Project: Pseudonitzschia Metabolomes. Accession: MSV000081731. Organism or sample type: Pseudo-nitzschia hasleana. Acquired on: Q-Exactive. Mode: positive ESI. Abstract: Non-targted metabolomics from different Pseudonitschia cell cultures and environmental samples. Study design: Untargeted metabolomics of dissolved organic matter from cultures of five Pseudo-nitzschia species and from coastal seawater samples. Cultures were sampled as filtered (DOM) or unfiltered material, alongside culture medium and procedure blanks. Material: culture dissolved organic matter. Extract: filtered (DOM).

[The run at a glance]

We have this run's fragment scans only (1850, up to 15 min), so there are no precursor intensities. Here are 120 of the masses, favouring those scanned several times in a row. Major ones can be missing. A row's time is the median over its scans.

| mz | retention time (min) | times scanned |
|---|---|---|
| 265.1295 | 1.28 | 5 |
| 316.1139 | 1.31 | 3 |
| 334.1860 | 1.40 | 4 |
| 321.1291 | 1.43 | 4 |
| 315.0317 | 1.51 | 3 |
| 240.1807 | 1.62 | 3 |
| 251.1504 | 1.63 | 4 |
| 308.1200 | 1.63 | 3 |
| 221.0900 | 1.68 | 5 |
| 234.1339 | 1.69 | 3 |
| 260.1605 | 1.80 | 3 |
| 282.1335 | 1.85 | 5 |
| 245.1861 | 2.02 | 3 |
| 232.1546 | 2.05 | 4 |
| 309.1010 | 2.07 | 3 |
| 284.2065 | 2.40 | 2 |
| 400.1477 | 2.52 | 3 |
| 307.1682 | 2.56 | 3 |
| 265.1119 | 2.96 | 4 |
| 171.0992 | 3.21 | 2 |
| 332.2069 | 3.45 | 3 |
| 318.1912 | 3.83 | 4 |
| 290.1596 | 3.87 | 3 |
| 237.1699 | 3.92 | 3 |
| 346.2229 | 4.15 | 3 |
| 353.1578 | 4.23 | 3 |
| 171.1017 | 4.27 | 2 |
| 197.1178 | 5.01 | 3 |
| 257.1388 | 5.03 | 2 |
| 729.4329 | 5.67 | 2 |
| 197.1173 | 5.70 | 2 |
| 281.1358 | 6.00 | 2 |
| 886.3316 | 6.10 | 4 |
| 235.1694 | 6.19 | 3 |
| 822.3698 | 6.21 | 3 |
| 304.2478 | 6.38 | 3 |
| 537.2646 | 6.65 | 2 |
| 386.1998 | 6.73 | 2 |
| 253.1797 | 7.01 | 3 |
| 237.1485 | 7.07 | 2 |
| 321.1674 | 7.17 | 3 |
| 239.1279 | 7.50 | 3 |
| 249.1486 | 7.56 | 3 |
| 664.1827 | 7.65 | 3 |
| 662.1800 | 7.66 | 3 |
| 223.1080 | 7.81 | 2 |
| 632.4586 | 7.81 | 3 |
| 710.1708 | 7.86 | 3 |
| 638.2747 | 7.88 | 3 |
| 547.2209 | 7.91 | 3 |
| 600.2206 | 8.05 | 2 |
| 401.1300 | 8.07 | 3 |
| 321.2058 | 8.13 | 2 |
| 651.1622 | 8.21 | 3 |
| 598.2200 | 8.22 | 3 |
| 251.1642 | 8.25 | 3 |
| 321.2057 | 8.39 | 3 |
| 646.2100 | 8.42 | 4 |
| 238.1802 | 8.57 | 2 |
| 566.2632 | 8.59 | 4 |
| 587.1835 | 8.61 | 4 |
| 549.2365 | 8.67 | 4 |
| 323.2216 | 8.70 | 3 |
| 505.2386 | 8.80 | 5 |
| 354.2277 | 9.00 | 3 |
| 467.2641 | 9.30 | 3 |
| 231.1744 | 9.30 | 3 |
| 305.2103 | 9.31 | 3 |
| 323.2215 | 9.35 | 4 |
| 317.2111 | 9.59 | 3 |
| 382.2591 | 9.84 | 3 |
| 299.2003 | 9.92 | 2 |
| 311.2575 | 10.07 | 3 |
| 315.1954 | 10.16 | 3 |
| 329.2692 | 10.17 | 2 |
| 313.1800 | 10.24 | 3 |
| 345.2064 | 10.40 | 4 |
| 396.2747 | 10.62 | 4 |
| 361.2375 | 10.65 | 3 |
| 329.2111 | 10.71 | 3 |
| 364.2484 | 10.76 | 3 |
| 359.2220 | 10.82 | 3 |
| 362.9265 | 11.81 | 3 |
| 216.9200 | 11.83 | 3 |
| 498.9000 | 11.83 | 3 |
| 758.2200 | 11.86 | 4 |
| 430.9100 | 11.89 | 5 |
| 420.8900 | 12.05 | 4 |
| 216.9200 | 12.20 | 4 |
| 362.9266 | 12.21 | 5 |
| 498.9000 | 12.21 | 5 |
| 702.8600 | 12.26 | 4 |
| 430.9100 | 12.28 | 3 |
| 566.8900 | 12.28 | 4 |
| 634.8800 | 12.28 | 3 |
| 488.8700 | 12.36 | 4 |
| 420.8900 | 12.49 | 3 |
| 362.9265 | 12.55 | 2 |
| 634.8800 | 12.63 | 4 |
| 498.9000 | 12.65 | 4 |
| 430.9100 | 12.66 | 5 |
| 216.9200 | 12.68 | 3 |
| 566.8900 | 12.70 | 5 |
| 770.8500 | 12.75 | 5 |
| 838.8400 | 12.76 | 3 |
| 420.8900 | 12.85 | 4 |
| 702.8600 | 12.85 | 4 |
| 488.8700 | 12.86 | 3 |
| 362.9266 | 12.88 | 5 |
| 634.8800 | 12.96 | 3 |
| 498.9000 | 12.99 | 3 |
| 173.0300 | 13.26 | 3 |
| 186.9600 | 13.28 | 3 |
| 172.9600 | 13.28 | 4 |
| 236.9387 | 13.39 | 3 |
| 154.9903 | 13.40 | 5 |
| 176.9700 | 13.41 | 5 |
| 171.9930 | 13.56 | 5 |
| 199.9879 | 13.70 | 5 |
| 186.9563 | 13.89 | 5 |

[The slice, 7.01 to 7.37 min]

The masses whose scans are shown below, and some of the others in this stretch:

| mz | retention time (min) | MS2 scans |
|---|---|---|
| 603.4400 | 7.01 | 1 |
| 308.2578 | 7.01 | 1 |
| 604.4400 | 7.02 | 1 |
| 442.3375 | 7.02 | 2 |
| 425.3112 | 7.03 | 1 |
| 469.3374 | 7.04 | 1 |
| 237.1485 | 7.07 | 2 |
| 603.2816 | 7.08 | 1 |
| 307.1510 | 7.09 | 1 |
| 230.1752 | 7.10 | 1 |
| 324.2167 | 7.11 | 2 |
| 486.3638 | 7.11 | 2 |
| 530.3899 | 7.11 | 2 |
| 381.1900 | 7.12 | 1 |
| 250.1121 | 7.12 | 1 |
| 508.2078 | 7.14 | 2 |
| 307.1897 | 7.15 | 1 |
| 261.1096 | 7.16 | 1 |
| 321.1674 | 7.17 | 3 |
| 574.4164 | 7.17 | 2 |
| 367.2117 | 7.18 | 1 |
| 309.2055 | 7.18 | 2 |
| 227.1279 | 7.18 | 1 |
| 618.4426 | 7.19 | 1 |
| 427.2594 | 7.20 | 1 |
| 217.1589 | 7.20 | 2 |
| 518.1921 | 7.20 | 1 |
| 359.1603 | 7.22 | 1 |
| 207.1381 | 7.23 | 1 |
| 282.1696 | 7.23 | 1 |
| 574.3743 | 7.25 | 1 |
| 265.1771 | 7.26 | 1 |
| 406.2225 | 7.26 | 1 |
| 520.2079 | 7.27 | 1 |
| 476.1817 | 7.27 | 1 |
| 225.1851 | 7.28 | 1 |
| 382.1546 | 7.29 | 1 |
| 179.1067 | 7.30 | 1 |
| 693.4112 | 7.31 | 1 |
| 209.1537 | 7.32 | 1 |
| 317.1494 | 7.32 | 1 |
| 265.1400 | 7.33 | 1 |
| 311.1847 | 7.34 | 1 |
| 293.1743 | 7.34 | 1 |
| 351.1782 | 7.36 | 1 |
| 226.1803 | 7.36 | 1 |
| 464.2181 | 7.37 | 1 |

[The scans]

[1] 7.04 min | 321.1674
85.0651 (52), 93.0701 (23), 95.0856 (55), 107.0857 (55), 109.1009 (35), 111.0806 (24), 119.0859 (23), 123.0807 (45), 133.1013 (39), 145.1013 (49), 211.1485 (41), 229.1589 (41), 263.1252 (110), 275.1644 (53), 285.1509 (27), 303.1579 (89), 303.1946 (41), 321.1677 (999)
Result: Ion C16H26NaO5+, likely [M+Na]+ of C16H26O5; structure open.
Fragment ions: 85.0651 C5H9O+ | 93.0701 C7H9+ | 95.0856 C7H11+ | 107.0857 C8H11+ | 109.1009 C8H13+ | 111.0806 C7H11O+ | 119.0859 C9H11+ | 123.0807 C8H11O+ | 133.1013 C10H13+ | 145.1013 C11H13+ | 229.1589 C16H21O+ | 263.1252 C13H20NaO4+ (C3H6O lost) | 303.1579 C16H24NaO4+ (H2O lost) | 321.1677 C16H26NaO5+ precursor

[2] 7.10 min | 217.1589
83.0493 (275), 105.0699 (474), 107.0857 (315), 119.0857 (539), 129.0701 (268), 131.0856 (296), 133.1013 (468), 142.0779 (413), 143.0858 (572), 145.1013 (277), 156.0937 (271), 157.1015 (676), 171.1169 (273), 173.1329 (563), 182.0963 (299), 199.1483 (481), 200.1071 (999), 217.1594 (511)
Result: Ion formula C15H21O+; adduct and structure open.
Fragment ions: 83.0493 C5H7O+ | 105.0699 C8H9+ | 107.0857 C8H11+ | 119.0857 C9H11+ (C6H10O lost) | 129.0701 C10H9+ (C5H12O lost) | 131.0856 C10H11+ (C5H10O lost) | 133.1013 C10H13+ (C5H8O lost) | 142.0779 C11H10+• | 143.0858 C11H11+ (C4H10O lost) | 145.1013 C11H13+ (C4H8O lost) | 156.0937 C12H12+• | 157.1015 C12H13+ (C3H8O lost) | 171.1169 C13H15+ (C2H6O lost) | 173.1329 C13H17+ (C2H4O lost) | 199.1483 C15H19+ (H2O lost) | 217.1594 C15H21O+ precursor

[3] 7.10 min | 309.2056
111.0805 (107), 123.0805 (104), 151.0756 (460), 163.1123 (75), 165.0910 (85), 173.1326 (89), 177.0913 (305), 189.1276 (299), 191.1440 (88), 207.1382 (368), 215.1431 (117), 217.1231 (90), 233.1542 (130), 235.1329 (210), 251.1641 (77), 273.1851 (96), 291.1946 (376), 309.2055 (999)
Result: Tentative composition C18H29O4+. This scan alone may not settle the call.
Fragment ions: 111.0805 C7H11O+ | 123.0805 C8H11O+ | 151.0756 C9H11O2+ | 163.1123 C11H15O+ | 165.0910 C10H13O2+ | 173.1326 C13H17+ | 177.0913 C11H13O2+ | 189.1276 C13H17O+ | 191.1440 C13H19O+ | 207.1382 C13H19O2+ | 215.1431 C15H19O+ | 233.1542 C15H21O2+ (C3H8O2 lost) | 235.1329 C14H19O3+ (C4H10O lost) | 251.1641 C15H23O3+ (C3H6O lost) | 273.1851 C18H25O2+ (2 H2O lost) | 291.1946 C18H27O3+ (H2O lost) | 309.2055 C18H29O4+ precursor

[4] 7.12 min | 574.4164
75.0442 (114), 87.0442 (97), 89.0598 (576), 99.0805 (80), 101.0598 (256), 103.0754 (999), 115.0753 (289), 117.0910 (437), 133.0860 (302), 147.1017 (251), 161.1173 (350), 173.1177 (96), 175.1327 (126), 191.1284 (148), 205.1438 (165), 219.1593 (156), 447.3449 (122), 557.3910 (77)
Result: Ion C27H60NO11+, likely [M+NH4]+ of C27H56O11; structure open.
Fragment ions: 75.0442 C3H7O2+ | 87.0442 C4H7O2+ | 89.0598 C4H9O2+ | 99.0805 C6H11O+ | 101.0598 C5H9O2+ | 103.0754 C5H11O2+ | 115.0753 C6H11O2+ | 117.0910 C6H13O2+ | 133.0860 C6H13O3+ | 147.1017 C7H15O3+ | 161.1173 C8H17O3+ | 173.1177 C9H17O3+ | 175.1327 C9H19O3+ | 191.1284 C9H19O4+ | 205.1438 C10H21O4+ | 219.1593 C11H23O4+ | 557.3910 C27H57O11+ (NH3 lost)

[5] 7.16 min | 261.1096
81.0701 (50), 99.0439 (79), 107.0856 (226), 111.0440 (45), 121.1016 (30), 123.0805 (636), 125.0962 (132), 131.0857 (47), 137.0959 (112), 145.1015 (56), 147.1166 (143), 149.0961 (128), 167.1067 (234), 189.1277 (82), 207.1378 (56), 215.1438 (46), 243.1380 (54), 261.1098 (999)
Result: Ion C13H18NaO4+, likely [M+Na]+ of C13H18O4; structure open.
Fragment ions: 81.0701 C6H9+ | 99.0439 C5H7O2+ | 107.0856 C8H11+ | 111.0440 C6H7O2+ | 121.1016 C9H13+ | 123.0805 C8H11O+ | 125.0962 C8H13O+ | 131.0857 C10H11+ | 137.0959 C9H13O+ | 145.1015 C11H13+ | 147.1166 C11H15+ | 149.0961 C10H13O+ | 167.1067 C10H15O2+ (C3H3NaO2 lost) | 261.1098 C13H18NaO4+ precursor

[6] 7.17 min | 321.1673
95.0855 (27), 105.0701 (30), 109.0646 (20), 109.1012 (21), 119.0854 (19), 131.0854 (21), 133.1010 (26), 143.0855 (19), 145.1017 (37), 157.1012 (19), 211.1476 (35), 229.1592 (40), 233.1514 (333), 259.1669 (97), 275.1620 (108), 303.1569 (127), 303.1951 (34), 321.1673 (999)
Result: Ion C16H26NaO5+, likely [M+Na]+ of C16H26O5; structure open.
Possible structures for C16H26O5 [M+Na]+ (probability): CC1CCC2(C)C(C)C(O)OC3OC4(C)CCC1C32OO4, p=0.13 | CC1CCC2C(C)C(O)OC3OC4(C)CCC1C32COO4, p=0.07 | CC1CCC2C(C)C(O)OC3OC4(C)CCCC1C32OO4, p=0.03 | other, p=0.77
Fragment ions: 95.0855 C7H11+ | 105.0701 C8H9+ | 109.0646 C7H9O+ | 109.1012 C8H13+ | 119.0854 C9H11+ | 131.0854 C10H11+ | 133.1010 C10H13+ | 143.0855 C11H11+ | 145.1017 C11H13+ | 157.1012 C12H13+ | 229.1592 C16H21O+ | 233.1514 C13H22NaO2+ (C3H4O3 lost) | 259.1669 C15H24NaO2+ (CH2O3 lost) | 275.1620 C15H24NaO3+ (CH2O2 lost) | 303.1569 C16H24NaO4+ (H2O lost) | 321.1673 C16H26NaO5+ precursor

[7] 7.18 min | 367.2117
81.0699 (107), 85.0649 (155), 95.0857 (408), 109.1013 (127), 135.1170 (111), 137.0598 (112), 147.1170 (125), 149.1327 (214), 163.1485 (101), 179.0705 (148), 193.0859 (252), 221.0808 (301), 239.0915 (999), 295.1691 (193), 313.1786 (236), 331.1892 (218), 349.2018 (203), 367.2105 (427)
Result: Tentative composition C20H31O6+.
Fragment ions: 81.0699 C6H9+ | 85.0649 C5H9O+ | 95.0857 C7H11+ | 109.1013 C8H13+ | 135.1170 C10H15+ | 137.0598 C8H9O2+ | 147.1170 C11H15+ | 149.1327 C11H17+ | 163.1485 C12H19+ | 179.0705 C10H11O3+ | 193.0859 C11H13O3+ | 221.0808 C12H13O4+ | 239.0915 C12H15O5+ | 295.1691 C20H23O2+ | 349.2018 C20H29O5+ (H2O lost) | 367.2105 C20H31O6+ precursor

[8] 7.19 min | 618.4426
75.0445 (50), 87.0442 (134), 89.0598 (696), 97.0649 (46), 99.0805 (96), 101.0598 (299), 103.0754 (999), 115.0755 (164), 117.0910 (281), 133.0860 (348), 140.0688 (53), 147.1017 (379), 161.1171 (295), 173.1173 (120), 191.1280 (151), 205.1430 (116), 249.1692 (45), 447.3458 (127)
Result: Ion C29H64NO12+, likely [M+NH4]+ of C29H60O12; structure open. Likely class: Organooxygen compounds.
Fragment ions: 75.0445 C3H7O2+ | 87.0442 C4H7O2+ | 89.0598 C4H9O2+ | 97.0649 C6H9O+ | 99.0805 C6H11O+ | 101.0598 C5H9O2+ | 103.0754 C5H11O2+ | 115.0755 C6H11O2+ | 117.0910 C6H13O2+ | 133.0860 C6H13O3+ | 147.1017 C7H15O3+ | 161.1171 C8H17O3+ | 173.1173 C9H17O3+ | 191.1280 C9H19O4+ | 205.1430 C10H21O4+ | 249.1692 C12H25O5+

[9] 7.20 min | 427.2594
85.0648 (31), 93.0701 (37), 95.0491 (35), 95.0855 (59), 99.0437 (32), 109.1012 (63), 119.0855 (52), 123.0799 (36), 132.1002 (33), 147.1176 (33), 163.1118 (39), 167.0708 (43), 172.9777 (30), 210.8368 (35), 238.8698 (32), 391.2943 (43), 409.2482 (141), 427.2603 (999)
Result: Tentative composition C25H35N2O4+.
Possible structures for C25H34N2O4 [M+H]+ (probability): CCC(C)C(=O)NC1CC2(O)C3Cc4ccc(O)cc4C2(CCN3CC2CC2)CC1=O, p=0.12 | CC(C)(C)C(=O)NC1CC2(O)C3Cc4ccc(O)cc4C2(CCN3CC2CC2)CC1=O, p=0.10 | COc1ccc2c(c1)C13CCN(CC4CC4)C(C2)C1(O)CC(NC(=O)C(C)C)C(=O)C3, p=0.08 | CC(C)CC(=O)NC1CC2(O)C3Cc4ccc(O)cc4C2(CCN3CC2CC2)CC1=O, p=0.04 | other, p=0.66
Fragment ions: 85.0648 C5H9O+ | 93.0701 C7H9+ | 95.0491 C6H7O+ | 95.0855 C7H11+ | 99.0437 C5H7O2+ | 109.1012 C8H13+ | 119.0855 C9H11+ | 123.0799 C8H11O+ | 147.1176 C11H15+ | 163.1118 C11H15O+ | 167.0708 C9H11O3+ | 409.2482 C25H33N2O3+ (H2O lost) | 427.2603 C25H35N2O4+ precursor

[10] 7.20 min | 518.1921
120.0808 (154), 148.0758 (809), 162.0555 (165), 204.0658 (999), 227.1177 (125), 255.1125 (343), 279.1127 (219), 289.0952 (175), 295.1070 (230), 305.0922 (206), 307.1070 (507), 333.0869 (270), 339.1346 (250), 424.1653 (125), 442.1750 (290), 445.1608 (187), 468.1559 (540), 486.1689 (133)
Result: Likely calcium adduct ion: CaC18H39N2O10Cl+.

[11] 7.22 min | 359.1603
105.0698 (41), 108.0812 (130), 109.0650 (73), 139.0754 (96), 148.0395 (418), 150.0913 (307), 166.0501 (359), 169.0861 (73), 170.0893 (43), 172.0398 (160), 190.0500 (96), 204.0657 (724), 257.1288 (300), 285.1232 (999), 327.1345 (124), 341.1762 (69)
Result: Ion C19H23N2O5+, likely [M+H]+ of C19H22N2O5; structure open.
Fragment ions: 105.0698 C8H9+ | 108.0812 C7H10N+ | 109.0650 C7H9O+ | 139.0754 C8H11O2+ | 148.0395 C8H6NO2+ | 150.0913 C9H12NO+ | 166.0501 C8H8NO3+ | 169.0861 C9H13O3+ | 172.0398 C10H6NO2+ | 190.0500 C10H8NO3+ | 204.0657 C11H10NO3+ | 257.1288 C15H17N2O2+ | 285.1232 C16H17N2O3+ (C3H6O2 lost) | 327.1345 C18H19N2O4+ (CH4O lost)

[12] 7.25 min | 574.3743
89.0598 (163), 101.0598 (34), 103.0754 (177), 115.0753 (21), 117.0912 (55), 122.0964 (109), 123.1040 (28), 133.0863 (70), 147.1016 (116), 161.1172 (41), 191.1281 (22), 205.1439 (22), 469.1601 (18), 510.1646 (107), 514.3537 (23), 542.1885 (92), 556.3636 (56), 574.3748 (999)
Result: The ion is best explained as C33H52NO7+.
Fragment ions: 101.0598 C5H9O2+ | 103.0754 C5H11O2+ | 115.0753 C6H11O2+ | 117.0912 C6H13O2+ | 122.0964 C8H12N+ | 147.1016 C7H15O3+ | 161.1172 C8H17O3+ | 191.1281 C9H19O4+ | 205.1439 C10H21O4+ | 514.3537 C31H48NO5+ (C2H4O2 lost) | 556.3636 C33H50NO6+ (H2O lost) | 574.3748 C33H52NO7+ precursor

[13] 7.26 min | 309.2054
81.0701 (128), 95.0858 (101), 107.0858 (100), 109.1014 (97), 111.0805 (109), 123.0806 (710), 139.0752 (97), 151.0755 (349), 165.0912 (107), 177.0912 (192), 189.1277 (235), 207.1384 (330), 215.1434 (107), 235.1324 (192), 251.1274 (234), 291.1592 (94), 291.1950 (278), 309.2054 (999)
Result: Ion formula C18H29O4+; adduct and structure open. This scan alone may not settle the call.
Fragment ions: 81.0701 C6H9+ | 95.0858 C7H11+ | 107.0858 C8H11+ | 109.1014 C8H13+ | 111.0805 C7H11O+ | 123.0806 C8H11O+ | 139.0752 C8H11O2+ | 151.0755 C9H11O2+ | 165.0912 C10H13O2+ | 177.0912 C11H13O2+ | 189.1277 C13H17O+ | 207.1384 C13H19O2+ | 215.1434 C15H19O+ | 235.1324 C14H19O3+ (C4H10O lost) | 251.1274 C14H19O4+ (C4H10 lost) | 291.1950 C18H27O3+ (H2O lost) | 309.2054 C18H29O4+ precursor

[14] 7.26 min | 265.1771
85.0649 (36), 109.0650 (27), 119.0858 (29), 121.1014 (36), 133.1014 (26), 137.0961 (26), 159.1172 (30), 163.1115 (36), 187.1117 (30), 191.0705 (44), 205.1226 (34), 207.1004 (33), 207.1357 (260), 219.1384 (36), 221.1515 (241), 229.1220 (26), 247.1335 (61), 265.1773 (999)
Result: Tentative composition C14H26NaO3+.
Fragment ions: 85.0649 C5H9O+ | 109.0650 C7H9O+ | 119.0858 C9H11+ | 121.1014 C9H13+ | 133.1014 C10H13+ | 137.0961 C9H13O+ | 159.1172 C12H15+ | 163.1115 C11H15O+ | 207.1357 C11H20NaO2+ (C3H6O lost) | 221.1515 C12H22NaO2+ (C2H4O lost) | 265.1773 C14H26NaO3+ precursor

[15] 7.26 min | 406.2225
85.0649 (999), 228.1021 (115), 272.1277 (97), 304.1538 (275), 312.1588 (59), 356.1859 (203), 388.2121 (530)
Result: Ion C22H32NO6+, likely [M+H]+ of C22H31NO6; structure open.
Fragment ions: 85.0649 C5H9O+ | 228.1021 C14H14NO2+ | 272.1277 C16H18NO3+ | 304.1538 C17H22NO4+ | 312.1588 C19H22NO3+ | 356.1859 C21H26NO4+ | 388.2121 C22H30NO5+ (H2O lost)

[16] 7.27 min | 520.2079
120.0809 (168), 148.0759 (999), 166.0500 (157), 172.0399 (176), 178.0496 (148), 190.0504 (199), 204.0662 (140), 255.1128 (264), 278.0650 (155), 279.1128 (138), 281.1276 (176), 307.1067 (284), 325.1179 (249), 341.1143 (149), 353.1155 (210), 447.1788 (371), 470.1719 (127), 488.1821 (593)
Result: Ion C28H30N3O7+, likely [M+H]+ of C28H29N3O7; structure open.
Fragment ions: 120.0809 C8H10N+ | 148.0759 C9H10NO+ | 166.0500 C8H8NO3+ | 172.0399 C10H6NO2+ | 178.0496 C9H8NO3+ | 190.0504 C10H8NO3+ | 204.0662 C11H10NO3+ | 255.1128 C15H15N2O2+ | 279.1128 C17H15N2O2+ | 325.1179 C18H17N2O4+ | 341.1143 C18H17N2O5+ | 353.1155 C22H15N3O2+• | 470.1719 C27H24N3O5+ | 488.1821 C27H26N3O6+ (CH4O lost)

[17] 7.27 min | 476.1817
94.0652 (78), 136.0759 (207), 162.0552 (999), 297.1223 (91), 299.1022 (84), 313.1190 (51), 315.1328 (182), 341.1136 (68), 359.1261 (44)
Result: Tentative composition C26H26N3O6+.
Fragment ions: 94.0652 C6H8N+ | 136.0759 C8H10NO+ | 162.0552 C9H8NO2+ | 299.1022 C16H15N2O4+ | 313.1190 C17H17N2O4+ | 341.1136 C18H17N2O5+

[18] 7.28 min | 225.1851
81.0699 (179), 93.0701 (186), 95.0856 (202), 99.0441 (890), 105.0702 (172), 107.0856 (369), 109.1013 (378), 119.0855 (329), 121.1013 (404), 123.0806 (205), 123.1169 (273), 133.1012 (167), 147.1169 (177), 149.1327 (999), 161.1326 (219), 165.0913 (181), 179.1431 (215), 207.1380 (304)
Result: Ion C14H25O2+, likely [M+H]+ of C14H24O2; structure open.
Possible structures for C14H24O2 [M+H]+ (probability): Allyl undecylenate, C=CCCCCCCCCC(=O)OCC=C, p=0.06 | 6-methyl-8-(2,3,3-trimethyloxiran-2-yl)oct-5-en-2-one, CC(=O)CCC=C(C)CCC1(C)OC1(C)C, p=0.06 | 3-methyl-2-(3-oxobutyl)-6-propan-2-ylcyclohexan-1-one, CC(=O)CCC1C(=O)C(C(C)C)CCC1C, p=0.03 | other, p=0.85
Fragment ions: 81.0699 C6H9+ | 93.0701 C7H9+ | 95.0856 C7H11+ | 99.0441 C5H7O2+ | 105.0702 C8H9+ | 107.0856 C8H11+ | 109.1013 C8H13+ | 119.0855 C9H11+ | 121.1013 C9H13+ | 123.0806 C8H11O+ | 123.1169 C9H15+ | 147.1169 C11H15+ | 149.1327 C11H17+ (C3H8O2 lost) | 161.1326 C12H17+ | 179.1431 C12H19O+ (C2H6O lost)

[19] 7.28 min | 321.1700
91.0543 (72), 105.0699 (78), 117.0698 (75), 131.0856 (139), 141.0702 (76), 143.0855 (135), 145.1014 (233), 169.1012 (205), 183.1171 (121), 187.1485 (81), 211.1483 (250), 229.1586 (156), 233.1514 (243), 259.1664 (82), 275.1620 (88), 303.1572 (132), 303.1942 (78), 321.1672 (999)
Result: Low-mass fragments fit 169.1012 C13H13+, 145.1014 C11H13+, 143.0855 C11H11+, 141.0702 C11H9+, 131.0856 C10H11+, 117.0698 C9H9+, 105.0699 C8H9+, 91.0543 C7H7+. Commonly read as 91.0543 (benzyl or tropylium), though other structures fit.

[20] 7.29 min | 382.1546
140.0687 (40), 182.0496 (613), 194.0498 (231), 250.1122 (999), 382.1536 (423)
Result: Likely CSc1nc(NCC=C(C)C)c2ncn(C3OC(CO)C(O)C3O)c2n1 (C16H23N5O4S, [M+H]+). Likely class: Purine nucleosides.
Possible structures for C16H23N5O4S [M+H]+ (probability): CSc1nc(NCC=C(C)C)c2ncn(C3OC(CO)C(O)C3O)c2n1, p=0.77 | other, p=0.23
Fragment ions: 182.0496 C6H8N5S+ | 194.0498 C7H8N5S+ | 250.1122 C11H16N5S+ (piece *n1cnc2c(NCC=C(C)C)nc(SC)nc21) | 382.1536 C16H24N5O4S+ precursor

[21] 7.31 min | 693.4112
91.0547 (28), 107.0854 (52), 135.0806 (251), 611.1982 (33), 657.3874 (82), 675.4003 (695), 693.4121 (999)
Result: Tentative composition C40H57N2O8+.
Possible structures (probability): CNCCNCC1=CC2CC3(O)C4(CCCC15OC(=O)C=C5C24)CCC1C2(C=O)CCC(O)C4CC5C=CCC(C)C5CC(C(O)C13O)C42O as [M+H]+, p=0.16 | COCCCOC1CCC2(C)C(C1)C(=O)C=C1C3(O)CCC4C(C)(O)C(O)C5OC6C(O)NC(CC6C5C)C(=O)N5CC5CC#CC12CCC43C as [M+H-H2O]+, p=0.04 | other, p=0.80
Fragment ions: 91.0547 C7H7+ | 107.0854 C8H11+ | 135.0806 C9H11O+ | 675.4003 C40H55N2O7+ (H2O lost) | 693.4121 C40H57N2O8+ precursor

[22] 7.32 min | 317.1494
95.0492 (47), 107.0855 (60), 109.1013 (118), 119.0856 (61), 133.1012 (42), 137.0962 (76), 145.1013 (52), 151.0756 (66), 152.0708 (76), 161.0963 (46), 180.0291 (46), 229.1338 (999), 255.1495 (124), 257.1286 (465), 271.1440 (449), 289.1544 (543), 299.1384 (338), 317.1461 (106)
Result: Ion C17H21N2O4+, likely [M+H]+ of C17H20N2O4; structure open.
Possible structures for C17H20N2O4 [M+H]+ (probability): CCC1=C(C)C(=O)NC1=Cc1[nH]c(C=O)c(CCC(=O)O)c1C (in silico), p=0.11 | CCC1=C(C)C(=Cc2[nH]c(C=O)c(CCC(=O)O)c2C)NC1=O (in silico), p=0.05 | other, p=0.84
Fragment ions: 95.0492 C6H7O+ | 107.0855 C8H11+ | 109.1013 C8H13+ | 119.0856 C9H11+ | 133.1012 C10H13+ | 137.0962 C9H13O+ | 145.1013 C11H13+ | 151.0756 C9H11O2+ | 152.0708 C8H10NO2+ | 161.0963 C11H13O+ | 180.0291 C8H6NO4+ | 229.1338 C14H17N2O+ (C3H4O3 lost) | 255.1495 C16H19N2O+ (CH2O3 lost) | 257.1286 C15H17N2O2+ (C2H4O2 lost) | 271.1440 C16H19N2O2+ (CH2O2 lost) | 289.1544 C16H21N2O3+ (CO lost) | 299.1384 C17H19N2O3+ (H2O lost) | 317.1461 C17H21N2O4+ precursor

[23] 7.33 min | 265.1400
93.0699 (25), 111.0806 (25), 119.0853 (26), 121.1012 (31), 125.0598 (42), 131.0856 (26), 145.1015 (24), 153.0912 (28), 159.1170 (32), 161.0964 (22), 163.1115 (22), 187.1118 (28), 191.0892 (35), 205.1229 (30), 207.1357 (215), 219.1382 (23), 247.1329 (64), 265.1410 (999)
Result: Tentative composition C13H22NaO4+. This scan alone may not settle the call.
Fragment ions: 93.0699 C7H9+ | 111.0806 C7H11O+ | 119.0853 C9H11+ | 121.1012 C9H13+ | 125.0598 C7H9O2+ | 131.0856 C10H11+ | 145.1015 C11H13+ | 153.0912 C9H13O2+ | 159.1170 C12H15+ | 161.0964 C11H13O+ | 163.1115 C11H15O+ | 187.1118 C13H15O+ | 205.1229 C13H17O2+ | 207.1357 C11H20NaO2+ (C2H2O2 lost) | 265.1410 C13H22NaO4+ precursor

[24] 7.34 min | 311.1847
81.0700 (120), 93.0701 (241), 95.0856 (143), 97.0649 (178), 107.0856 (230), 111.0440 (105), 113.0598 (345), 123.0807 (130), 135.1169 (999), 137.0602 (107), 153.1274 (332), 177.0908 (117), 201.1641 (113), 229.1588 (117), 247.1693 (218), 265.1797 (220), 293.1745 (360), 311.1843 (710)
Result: Ion formula C17H27O5+; adduct and structure open.
Fragment ions: 81.0700 C6H9+ | 93.0701 C7H9+ | 95.0856 C7H11+ | 97.0649 C6H9O+ | 107.0856 C8H11+ | 111.0440 C6H7O2+ | 113.0598 C6H9O2+ | 123.0807 C8H11O+ | 135.1169 C10H15+ | 137.0602 C8H9O2+ | 153.1274 C10H17O+ | 177.0908 C11H13O2+ | 201.1641 C15H21+ | 229.1588 C16H21O+ | 247.1693 C16H23O2+ (CH2O2 + H2O lost) | 265.1797 C16H25O3+ (CH2O2 lost) | 293.1745 C17H25O4+ (H2O lost) | 311.1843 C17H27O5+ precursor

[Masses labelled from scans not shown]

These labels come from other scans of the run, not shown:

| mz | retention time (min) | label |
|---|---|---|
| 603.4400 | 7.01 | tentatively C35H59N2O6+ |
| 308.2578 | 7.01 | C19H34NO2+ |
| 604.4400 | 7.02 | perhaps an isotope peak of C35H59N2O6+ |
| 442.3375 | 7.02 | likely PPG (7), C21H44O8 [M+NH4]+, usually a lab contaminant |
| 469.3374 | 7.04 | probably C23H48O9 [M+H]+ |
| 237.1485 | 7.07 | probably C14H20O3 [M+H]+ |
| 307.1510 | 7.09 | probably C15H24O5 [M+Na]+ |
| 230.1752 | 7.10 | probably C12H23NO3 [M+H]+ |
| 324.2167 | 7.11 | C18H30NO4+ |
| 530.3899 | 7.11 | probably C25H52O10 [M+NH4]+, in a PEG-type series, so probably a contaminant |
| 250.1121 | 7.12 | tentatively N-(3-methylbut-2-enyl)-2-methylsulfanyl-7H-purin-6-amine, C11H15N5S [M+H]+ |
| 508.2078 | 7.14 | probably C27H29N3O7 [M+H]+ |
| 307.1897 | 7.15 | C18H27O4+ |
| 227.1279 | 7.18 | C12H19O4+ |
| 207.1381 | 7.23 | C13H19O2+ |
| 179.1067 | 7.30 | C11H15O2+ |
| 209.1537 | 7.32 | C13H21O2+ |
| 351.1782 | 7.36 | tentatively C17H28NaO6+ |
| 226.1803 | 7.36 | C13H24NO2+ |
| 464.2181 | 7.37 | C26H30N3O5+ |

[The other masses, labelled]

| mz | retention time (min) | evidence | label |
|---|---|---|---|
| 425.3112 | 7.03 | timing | probably [M+H]+ of the molecule that gives 442.3375 (likely PPG (7)), usually a lab contaminant |
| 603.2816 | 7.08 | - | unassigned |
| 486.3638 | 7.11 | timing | probably [M+NH4]+ of the molecule that gives 469.3374 (C23H48O9) |
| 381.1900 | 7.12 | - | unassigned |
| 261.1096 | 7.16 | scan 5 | probably C13H18O4 [M+Na]+ |
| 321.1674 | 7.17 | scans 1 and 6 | probably C16H26O5 [M+Na]+ |
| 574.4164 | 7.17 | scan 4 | probably C27H56O11 [M+NH4]+, in a PEG-type series, so probably a contaminant |
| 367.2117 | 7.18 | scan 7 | tentatively C20H31O6+ |
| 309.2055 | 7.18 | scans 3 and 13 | tentatively C18H29O4+ |
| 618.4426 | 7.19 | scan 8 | probably C29H60O12 [M+NH4]+, in a PEG-type series, so probably a contaminant |
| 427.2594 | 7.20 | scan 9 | tentatively C25H35N2O4+ |
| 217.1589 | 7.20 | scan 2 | C15H21O+ |
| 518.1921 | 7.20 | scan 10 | probably a calcium adduct ion |
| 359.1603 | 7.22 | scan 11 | probably C19H22N2O5 [M+H]+ |
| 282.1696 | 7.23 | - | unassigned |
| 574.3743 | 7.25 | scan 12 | C33H52NO7+ |
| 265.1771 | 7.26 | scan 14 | tentatively C14H26NaO3+ |
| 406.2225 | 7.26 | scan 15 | probably C22H31NO6 [M+H]+ |
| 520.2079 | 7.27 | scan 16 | probably C28H29N3O7 [M+H]+ |
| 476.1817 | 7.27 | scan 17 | tentatively C26H26N3O6+ |
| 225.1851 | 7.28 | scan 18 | probably C14H24O2 [M+H]+ |
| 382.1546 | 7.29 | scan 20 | likely CSc1nc(NCC=C(C)C)c2ncn(C3OC(CO)C(O)C3O)c2n1, C16H23N5O4S [M+H]+ |
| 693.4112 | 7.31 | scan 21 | tentatively C40H57N2O8+ |
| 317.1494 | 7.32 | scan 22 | probably C17H20N2O4 [M+H]+ |
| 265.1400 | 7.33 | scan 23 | tentatively C13H22NaO4+ |
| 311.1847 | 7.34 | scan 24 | C17H27O5+ |
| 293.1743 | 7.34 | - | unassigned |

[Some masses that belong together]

- At 7.02 min, 2 masses probably come from one molecule, likely PPG (7) (C21H44O8), usually a lab contaminant: 442.3375 [M+NH4]+ and 425.3112 [M+H]+.
- At 7.04 min, 2 masses probably come from one molecule, C23H48O9: 469.3374 [M+H]+ and 486.3638 [M+NH4]+.